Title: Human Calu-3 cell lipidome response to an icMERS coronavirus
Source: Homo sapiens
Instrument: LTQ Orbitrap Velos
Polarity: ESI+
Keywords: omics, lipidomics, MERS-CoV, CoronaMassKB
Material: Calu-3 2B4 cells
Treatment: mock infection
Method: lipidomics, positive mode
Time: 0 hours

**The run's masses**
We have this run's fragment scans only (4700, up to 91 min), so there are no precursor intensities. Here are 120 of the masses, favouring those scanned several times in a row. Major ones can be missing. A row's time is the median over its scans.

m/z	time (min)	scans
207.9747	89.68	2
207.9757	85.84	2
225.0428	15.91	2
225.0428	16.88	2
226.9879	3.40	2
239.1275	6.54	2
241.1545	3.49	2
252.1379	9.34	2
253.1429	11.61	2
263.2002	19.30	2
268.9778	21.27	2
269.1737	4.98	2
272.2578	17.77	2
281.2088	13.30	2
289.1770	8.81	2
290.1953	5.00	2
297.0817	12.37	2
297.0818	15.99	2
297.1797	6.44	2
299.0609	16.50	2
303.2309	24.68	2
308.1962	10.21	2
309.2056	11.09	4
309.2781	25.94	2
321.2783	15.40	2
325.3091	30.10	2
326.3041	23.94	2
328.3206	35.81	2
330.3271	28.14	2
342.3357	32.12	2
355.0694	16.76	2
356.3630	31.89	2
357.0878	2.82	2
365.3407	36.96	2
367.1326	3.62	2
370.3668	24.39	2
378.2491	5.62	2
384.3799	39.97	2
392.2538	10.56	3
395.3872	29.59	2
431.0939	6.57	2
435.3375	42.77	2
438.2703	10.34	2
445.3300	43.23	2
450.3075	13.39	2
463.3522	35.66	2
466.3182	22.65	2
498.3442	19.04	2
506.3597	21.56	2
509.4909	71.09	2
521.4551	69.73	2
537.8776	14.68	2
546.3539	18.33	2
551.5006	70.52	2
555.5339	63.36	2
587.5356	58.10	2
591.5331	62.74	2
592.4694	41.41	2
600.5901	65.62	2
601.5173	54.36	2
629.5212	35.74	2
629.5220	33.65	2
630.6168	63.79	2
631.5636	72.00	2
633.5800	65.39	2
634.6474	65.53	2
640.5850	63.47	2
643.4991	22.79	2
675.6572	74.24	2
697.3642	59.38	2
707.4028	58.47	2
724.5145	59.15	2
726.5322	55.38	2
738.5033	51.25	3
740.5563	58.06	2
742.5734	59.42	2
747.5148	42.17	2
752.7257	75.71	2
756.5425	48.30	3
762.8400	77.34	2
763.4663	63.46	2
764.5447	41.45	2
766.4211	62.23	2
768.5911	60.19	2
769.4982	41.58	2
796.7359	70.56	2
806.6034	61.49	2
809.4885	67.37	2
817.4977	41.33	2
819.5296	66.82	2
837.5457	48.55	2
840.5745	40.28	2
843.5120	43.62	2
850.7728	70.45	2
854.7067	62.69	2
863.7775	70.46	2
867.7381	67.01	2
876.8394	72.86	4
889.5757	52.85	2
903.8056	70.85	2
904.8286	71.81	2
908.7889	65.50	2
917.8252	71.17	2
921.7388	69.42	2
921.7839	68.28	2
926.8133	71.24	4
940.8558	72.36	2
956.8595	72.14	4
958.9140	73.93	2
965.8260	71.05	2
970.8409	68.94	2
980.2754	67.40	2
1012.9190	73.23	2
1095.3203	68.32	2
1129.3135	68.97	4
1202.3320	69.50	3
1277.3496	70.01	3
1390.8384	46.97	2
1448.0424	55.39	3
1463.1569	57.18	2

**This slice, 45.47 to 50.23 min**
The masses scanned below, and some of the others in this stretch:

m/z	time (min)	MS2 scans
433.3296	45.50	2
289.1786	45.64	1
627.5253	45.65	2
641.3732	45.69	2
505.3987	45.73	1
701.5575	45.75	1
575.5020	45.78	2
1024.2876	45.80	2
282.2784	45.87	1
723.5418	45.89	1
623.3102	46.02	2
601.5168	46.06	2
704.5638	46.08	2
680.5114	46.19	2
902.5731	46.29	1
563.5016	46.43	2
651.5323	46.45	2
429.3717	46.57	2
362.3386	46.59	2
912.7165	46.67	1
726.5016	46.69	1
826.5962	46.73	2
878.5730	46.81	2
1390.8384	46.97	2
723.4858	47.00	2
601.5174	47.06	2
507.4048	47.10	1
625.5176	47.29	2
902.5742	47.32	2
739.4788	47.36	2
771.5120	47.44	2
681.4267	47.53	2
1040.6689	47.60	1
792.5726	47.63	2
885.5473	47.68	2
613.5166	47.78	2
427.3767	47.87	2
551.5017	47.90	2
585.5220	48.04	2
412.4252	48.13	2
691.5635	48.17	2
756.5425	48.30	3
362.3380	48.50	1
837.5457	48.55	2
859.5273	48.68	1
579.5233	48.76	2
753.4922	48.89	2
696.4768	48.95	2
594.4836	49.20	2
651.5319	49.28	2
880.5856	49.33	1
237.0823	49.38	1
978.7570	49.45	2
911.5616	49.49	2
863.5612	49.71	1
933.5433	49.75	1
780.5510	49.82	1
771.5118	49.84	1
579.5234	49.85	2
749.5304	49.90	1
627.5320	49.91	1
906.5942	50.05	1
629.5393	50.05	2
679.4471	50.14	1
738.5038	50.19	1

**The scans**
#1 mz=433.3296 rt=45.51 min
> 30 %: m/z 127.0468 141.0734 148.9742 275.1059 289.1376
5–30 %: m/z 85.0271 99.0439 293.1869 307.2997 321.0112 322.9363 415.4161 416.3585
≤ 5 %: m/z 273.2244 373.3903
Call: Ion formula probably C27H45O4+. This scan alone may not settle the call. Some main peaks are unassigned, so the spectrum may be mixed.

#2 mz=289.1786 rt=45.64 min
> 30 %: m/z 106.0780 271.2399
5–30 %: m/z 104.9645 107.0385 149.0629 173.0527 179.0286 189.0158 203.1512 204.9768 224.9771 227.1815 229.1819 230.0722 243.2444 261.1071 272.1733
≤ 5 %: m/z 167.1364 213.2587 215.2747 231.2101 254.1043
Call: Ion formula probably C18H25O3+. This scan alone may not settle the call. Some main peaks are unassigned, so the spectrum may be mixed.

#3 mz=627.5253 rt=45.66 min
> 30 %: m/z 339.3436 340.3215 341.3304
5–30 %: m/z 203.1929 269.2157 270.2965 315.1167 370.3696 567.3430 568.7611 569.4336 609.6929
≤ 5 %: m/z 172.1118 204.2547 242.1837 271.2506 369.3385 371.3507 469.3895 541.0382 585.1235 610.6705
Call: Ion formula probably C41H69O4+. What was isolated is the M+2 isotope of that ion.

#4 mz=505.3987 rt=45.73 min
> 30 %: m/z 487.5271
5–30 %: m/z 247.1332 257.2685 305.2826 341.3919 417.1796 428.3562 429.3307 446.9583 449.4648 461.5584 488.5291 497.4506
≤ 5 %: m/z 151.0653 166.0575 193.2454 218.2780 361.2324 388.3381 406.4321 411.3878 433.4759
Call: Ion formula probably C30H53N2O4+. This scan alone may not settle the call.

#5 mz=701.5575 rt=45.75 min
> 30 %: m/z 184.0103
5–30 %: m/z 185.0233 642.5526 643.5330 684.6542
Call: Ion formula probably C39H78N2O6P+. This scan alone may not settle the call.

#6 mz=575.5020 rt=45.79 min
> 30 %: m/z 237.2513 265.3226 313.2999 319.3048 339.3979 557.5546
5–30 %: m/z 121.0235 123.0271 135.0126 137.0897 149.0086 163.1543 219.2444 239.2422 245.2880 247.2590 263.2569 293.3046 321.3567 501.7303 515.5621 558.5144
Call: Ion formula probably C37H67O4+. This scan alone may not settle the call. Some main peaks are unassigned, so the spectrum may be mixed.

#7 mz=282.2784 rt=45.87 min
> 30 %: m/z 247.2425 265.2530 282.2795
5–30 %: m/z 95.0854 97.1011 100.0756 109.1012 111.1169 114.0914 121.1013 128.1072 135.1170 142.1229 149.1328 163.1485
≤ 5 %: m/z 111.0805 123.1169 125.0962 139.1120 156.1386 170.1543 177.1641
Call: Tentatively the lipid FA 18:1 amide (C18H35NO, [M+H]+). Confidence 0.61.
Peak assignments: 282.2795 = C18H36NO+ (precursor); 265.2530 = C18H33O+; 247.2425 = C18H31+; 170.1543 = C10H20NO+; 156.1386 = C9H18NO+; 149.1328 = C11H17+; 142.1229 = C8H16NO+; 139.1120 = C9H15O+; 135.1170 = C10H15+; 128.1072 = C7H14NO+; 125.0962 = C8H13O+; 123.1169 = C9H15+; 121.1013 = C9H13+; 114.0914 = C6H12NO+; 111.1169 = C8H15+; 111.0805 = C7H11O+; 109.1012 = C8H13+; 100.0756 = C5H10NO+; 97.1011 = C7H13+; 95.0854 = C7H11+

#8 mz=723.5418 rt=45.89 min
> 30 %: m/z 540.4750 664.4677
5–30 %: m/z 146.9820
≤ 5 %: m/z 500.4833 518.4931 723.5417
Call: Tentatively the lipid SM 34:2;O2 (C39H77N2O6P, [M+Na]+). Confidence 0.55.
Peak assignments: 723.5417 = C39H77N2NaO6P+ (precursor); 664.4677 = C36H68NNaO6P+; 540.4750 = C34H63NNaO2+; 146.9820 = C2H5NaO4P+

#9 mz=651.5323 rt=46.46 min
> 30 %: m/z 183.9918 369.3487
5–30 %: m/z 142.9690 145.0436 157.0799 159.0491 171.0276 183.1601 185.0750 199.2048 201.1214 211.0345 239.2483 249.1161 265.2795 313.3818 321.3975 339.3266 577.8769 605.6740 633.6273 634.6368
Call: Ion formula C43H71O4+; adduct and structure open. This scan alone may not settle the call. Some main peaks are unassigned, so the spectrum may be mixed.

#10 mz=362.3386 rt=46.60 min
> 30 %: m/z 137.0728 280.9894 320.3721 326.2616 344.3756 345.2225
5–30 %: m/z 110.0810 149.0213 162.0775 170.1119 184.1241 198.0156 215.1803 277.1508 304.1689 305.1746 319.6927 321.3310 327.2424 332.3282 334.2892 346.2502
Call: Mass differences fit CH2O to 332.3282. Small ions: 162.0775 C7H8N5+.

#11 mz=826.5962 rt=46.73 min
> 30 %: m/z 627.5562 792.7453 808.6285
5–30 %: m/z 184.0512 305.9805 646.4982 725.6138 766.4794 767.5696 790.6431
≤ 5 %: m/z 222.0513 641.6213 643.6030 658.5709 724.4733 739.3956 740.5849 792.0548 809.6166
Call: Ion formula probably C46H85NO9P+. This scan alone may not settle the call. Some main peaks are unassigned, so the spectrum may be mixed.

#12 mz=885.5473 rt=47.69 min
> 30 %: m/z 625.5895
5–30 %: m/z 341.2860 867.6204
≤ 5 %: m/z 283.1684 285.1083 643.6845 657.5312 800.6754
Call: C47H82O13P+; most likely C47H81O13P as [M+H]+. No structure assigned. This scan alone may not settle the call. Confidence 0.92.
Peak assignments: 657.5312 = C38H73O8+; 625.5895 = C43H77O2+

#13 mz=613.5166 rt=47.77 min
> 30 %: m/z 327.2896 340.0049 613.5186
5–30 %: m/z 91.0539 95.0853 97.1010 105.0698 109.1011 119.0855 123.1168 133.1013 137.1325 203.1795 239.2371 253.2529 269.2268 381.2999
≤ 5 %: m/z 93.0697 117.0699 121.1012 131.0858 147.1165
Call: Ion formula probably C40H69O4+.
Peak assignments: 613.5186 = C40H69O4+ (precursor); 381.2999 = C23H41O4+; 327.2896 = C20H39O3+; 269.2268 = C20H29+; 253.2529 = C17H33O+; 239.2371 = C16H31O+; 203.1795 = C15H23+; 147.1165 = C11H15+; 137.1325 = C10H17+; 133.1013 = C10H13+; 131.0858 = C10H11+; 123.1168 = C9H15+; 121.1012 = C9H13+; 119.0855 = C9H11+; 117.0699 = C9H9+; 109.1011 = C8H13+; 105.0698 = C8H9+; 97.1010 = C7H13+; 95.0853 = C7H11+; 93.0697 = C7H9+; 91.0539 = C7H7+

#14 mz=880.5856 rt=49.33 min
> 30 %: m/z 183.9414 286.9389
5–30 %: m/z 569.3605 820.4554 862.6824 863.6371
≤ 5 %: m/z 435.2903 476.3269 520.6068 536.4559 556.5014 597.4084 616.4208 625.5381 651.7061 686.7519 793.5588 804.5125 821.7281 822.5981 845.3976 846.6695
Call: Ion formula probably C45H87NO13P+. This ion alone may not settle the call. Some main peaks are unassigned, so the spectrum may be mixed.

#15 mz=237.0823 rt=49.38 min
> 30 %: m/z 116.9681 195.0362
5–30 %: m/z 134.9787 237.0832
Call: Likely inorganic or metal-containing ion. Confidence 0.93.

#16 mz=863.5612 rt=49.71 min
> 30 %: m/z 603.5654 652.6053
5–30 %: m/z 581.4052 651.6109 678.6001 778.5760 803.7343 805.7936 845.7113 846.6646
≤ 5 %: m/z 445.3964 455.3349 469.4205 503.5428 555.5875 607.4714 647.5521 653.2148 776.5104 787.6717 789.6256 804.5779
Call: Ion formula C45H84O13P+; adduct and structure open. This ion alone may not settle the call.

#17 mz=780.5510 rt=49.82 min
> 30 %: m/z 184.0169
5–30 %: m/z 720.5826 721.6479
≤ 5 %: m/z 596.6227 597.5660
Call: Probably PC 36:5, C44H78NO8P, as [M+H]+. Confidence 0.74.
Peak assignments: 184.0169 = C7H7NO3P+

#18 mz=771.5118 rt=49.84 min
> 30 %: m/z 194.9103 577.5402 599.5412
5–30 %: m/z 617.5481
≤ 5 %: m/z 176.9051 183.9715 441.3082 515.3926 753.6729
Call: Ion formula probably C42H76O10P+. This scan alone may not settle the call.

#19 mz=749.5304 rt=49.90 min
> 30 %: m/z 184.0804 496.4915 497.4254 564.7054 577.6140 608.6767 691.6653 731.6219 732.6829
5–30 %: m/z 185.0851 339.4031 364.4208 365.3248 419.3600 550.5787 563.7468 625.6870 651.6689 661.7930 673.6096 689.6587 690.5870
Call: Ion formula probably C40H78O10P+. This scan alone may not settle the call. Some main peaks are unassigned, so the spectrum may be mixed.

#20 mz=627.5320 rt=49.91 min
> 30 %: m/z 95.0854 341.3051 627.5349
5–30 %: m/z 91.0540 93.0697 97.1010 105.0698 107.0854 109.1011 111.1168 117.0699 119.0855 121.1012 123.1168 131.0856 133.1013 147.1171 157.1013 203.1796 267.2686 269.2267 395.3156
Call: Ion formula probably C41H71O4+.
Peak assignments: 627.5349 = C41H71O4+ (precursor); 395.3156 = C24H43O4+; 341.3051 = C21H41O3+; 269.2267 = C20H29+; 267.2686 = C18H35O+; 203.1796 = C15H23+; 157.1013 = C12H13+; 147.1171 = C11H15+; 133.1013 = C10H13+; 131.0856 = C10H11+; 123.1168 = C9H15+; 121.1012 = C9H13+; 119.0855 = C9H11+; 117.0699 = C9H9+; 111.1168 = C8H15+; 109.1011 = C8H13+; 107.0854 = C8H11+; 105.0698 = C8H9+; 97.1010 = C7H13+; 95.0854 = C7H11+; 93.0697 = C7H9+; 91.0540 = C7H7+

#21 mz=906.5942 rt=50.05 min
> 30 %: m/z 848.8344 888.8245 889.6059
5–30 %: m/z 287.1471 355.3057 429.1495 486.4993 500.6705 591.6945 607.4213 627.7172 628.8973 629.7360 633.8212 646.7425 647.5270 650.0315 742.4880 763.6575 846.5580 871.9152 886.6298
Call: Ion formula probably C47H87NO13P+. What was isolated is the M+2 isotope of that ion.

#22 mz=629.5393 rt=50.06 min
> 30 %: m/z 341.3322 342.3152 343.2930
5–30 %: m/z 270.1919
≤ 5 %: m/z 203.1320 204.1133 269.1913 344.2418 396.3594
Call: Ion formula probably C41H71O4+. What was isolated is the M+2 isotope of that ion.

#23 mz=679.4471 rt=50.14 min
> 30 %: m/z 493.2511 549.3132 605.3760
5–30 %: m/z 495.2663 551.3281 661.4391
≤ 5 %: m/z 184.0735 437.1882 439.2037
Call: Tentative formulas, best first: C42H64O5P+ 0.45; C32H63N4O11+ 0.16. Mass differences fit H2O to 661.4391.

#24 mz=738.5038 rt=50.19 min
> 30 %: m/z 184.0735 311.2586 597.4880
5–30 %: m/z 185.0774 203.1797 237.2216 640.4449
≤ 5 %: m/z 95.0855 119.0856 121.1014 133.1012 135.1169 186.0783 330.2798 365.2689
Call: Ion formula C41H73NO8P+; adduct and structure open. Confidence 0.99.
Peak assignments: 597.4880 = C39H65O4+; 311.2586 = C19H35O3+; 237.2216 = C16H29O+; 203.1797 = C15H23+; 184.0735 = C5H15NO4P+

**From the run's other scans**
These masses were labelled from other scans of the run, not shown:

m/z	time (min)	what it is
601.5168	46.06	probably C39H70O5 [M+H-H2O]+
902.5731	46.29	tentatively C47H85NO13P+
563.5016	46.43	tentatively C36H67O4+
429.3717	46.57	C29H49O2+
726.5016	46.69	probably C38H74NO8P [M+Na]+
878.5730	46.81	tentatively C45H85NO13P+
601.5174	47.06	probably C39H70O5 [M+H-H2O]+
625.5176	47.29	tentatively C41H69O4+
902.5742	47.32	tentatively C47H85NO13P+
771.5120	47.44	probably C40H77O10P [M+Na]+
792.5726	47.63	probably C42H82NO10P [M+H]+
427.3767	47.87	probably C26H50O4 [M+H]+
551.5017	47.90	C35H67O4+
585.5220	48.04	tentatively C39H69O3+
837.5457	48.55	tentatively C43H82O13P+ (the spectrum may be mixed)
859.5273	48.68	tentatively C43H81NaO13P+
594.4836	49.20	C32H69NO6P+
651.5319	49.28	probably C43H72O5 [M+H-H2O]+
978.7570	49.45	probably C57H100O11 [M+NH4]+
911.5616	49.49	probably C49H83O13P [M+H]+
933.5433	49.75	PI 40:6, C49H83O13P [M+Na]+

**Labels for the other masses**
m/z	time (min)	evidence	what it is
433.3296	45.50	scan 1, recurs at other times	tentatively C27H45O4+ (the spectrum may be mixed) (perhaps background, or a peak's tail)
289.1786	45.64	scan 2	tentatively C18H25O3+ (the spectrum may be mixed)
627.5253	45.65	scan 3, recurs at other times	perhaps an isotope peak of C41H69O4+ (perhaps background, or a peak's tail)
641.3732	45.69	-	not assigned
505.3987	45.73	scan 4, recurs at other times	tentatively C30H53N2O4+ (perhaps background, or a peak's tail)
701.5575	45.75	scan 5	tentatively C39H78N2O6P+
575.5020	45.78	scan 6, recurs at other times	tentatively C37H67O4+ (the spectrum may be mixed) (perhaps background, or a peak's tail)
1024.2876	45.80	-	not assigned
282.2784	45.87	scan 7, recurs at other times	tentatively FA 18:1 amide, C18H35NO [M+H]+, usually a lab contaminant (perhaps background, or a peak's tail)
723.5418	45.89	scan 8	tentatively SM 34:2;O2, C39H77N2O6P [M+Na]+
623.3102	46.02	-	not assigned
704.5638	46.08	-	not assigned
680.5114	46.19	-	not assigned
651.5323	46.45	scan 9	probably C43H71O4+ (the spectrum may be mixed)
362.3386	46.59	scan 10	not assigned
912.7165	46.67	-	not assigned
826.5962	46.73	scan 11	tentatively C46H85NO9P+ (the spectrum may be mixed)
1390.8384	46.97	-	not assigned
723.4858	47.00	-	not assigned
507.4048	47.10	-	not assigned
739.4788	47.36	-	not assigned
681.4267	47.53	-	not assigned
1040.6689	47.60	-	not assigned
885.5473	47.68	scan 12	probably C47H81O13P [M+H]+
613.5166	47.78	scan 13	tentatively C40H69O4+
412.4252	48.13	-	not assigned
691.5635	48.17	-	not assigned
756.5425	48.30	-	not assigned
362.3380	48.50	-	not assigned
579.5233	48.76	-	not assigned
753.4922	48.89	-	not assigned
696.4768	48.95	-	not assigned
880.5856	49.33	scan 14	tentatively C45H87NO13P+ (the spectrum may be mixed)
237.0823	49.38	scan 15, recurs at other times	probably an inorganic or metal-containing ion (perhaps background, or a peak's tail)
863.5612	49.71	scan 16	probably C45H84O13P+
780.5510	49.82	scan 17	likely PC 36:5, C44H78NO8P [M+H]+
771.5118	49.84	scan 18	tentatively C42H76O10P+
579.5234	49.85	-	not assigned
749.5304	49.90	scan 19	tentatively C40H78O10P+ (the spectrum may be mixed)
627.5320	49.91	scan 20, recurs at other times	tentatively C41H71O4+ (perhaps background, or a peak's tail)
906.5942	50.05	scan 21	perhaps an isotope peak of C47H87NO13P+
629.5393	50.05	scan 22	perhaps an isotope peak of C41H71O4+
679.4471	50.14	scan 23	not assigned
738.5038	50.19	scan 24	C41H73NO8P+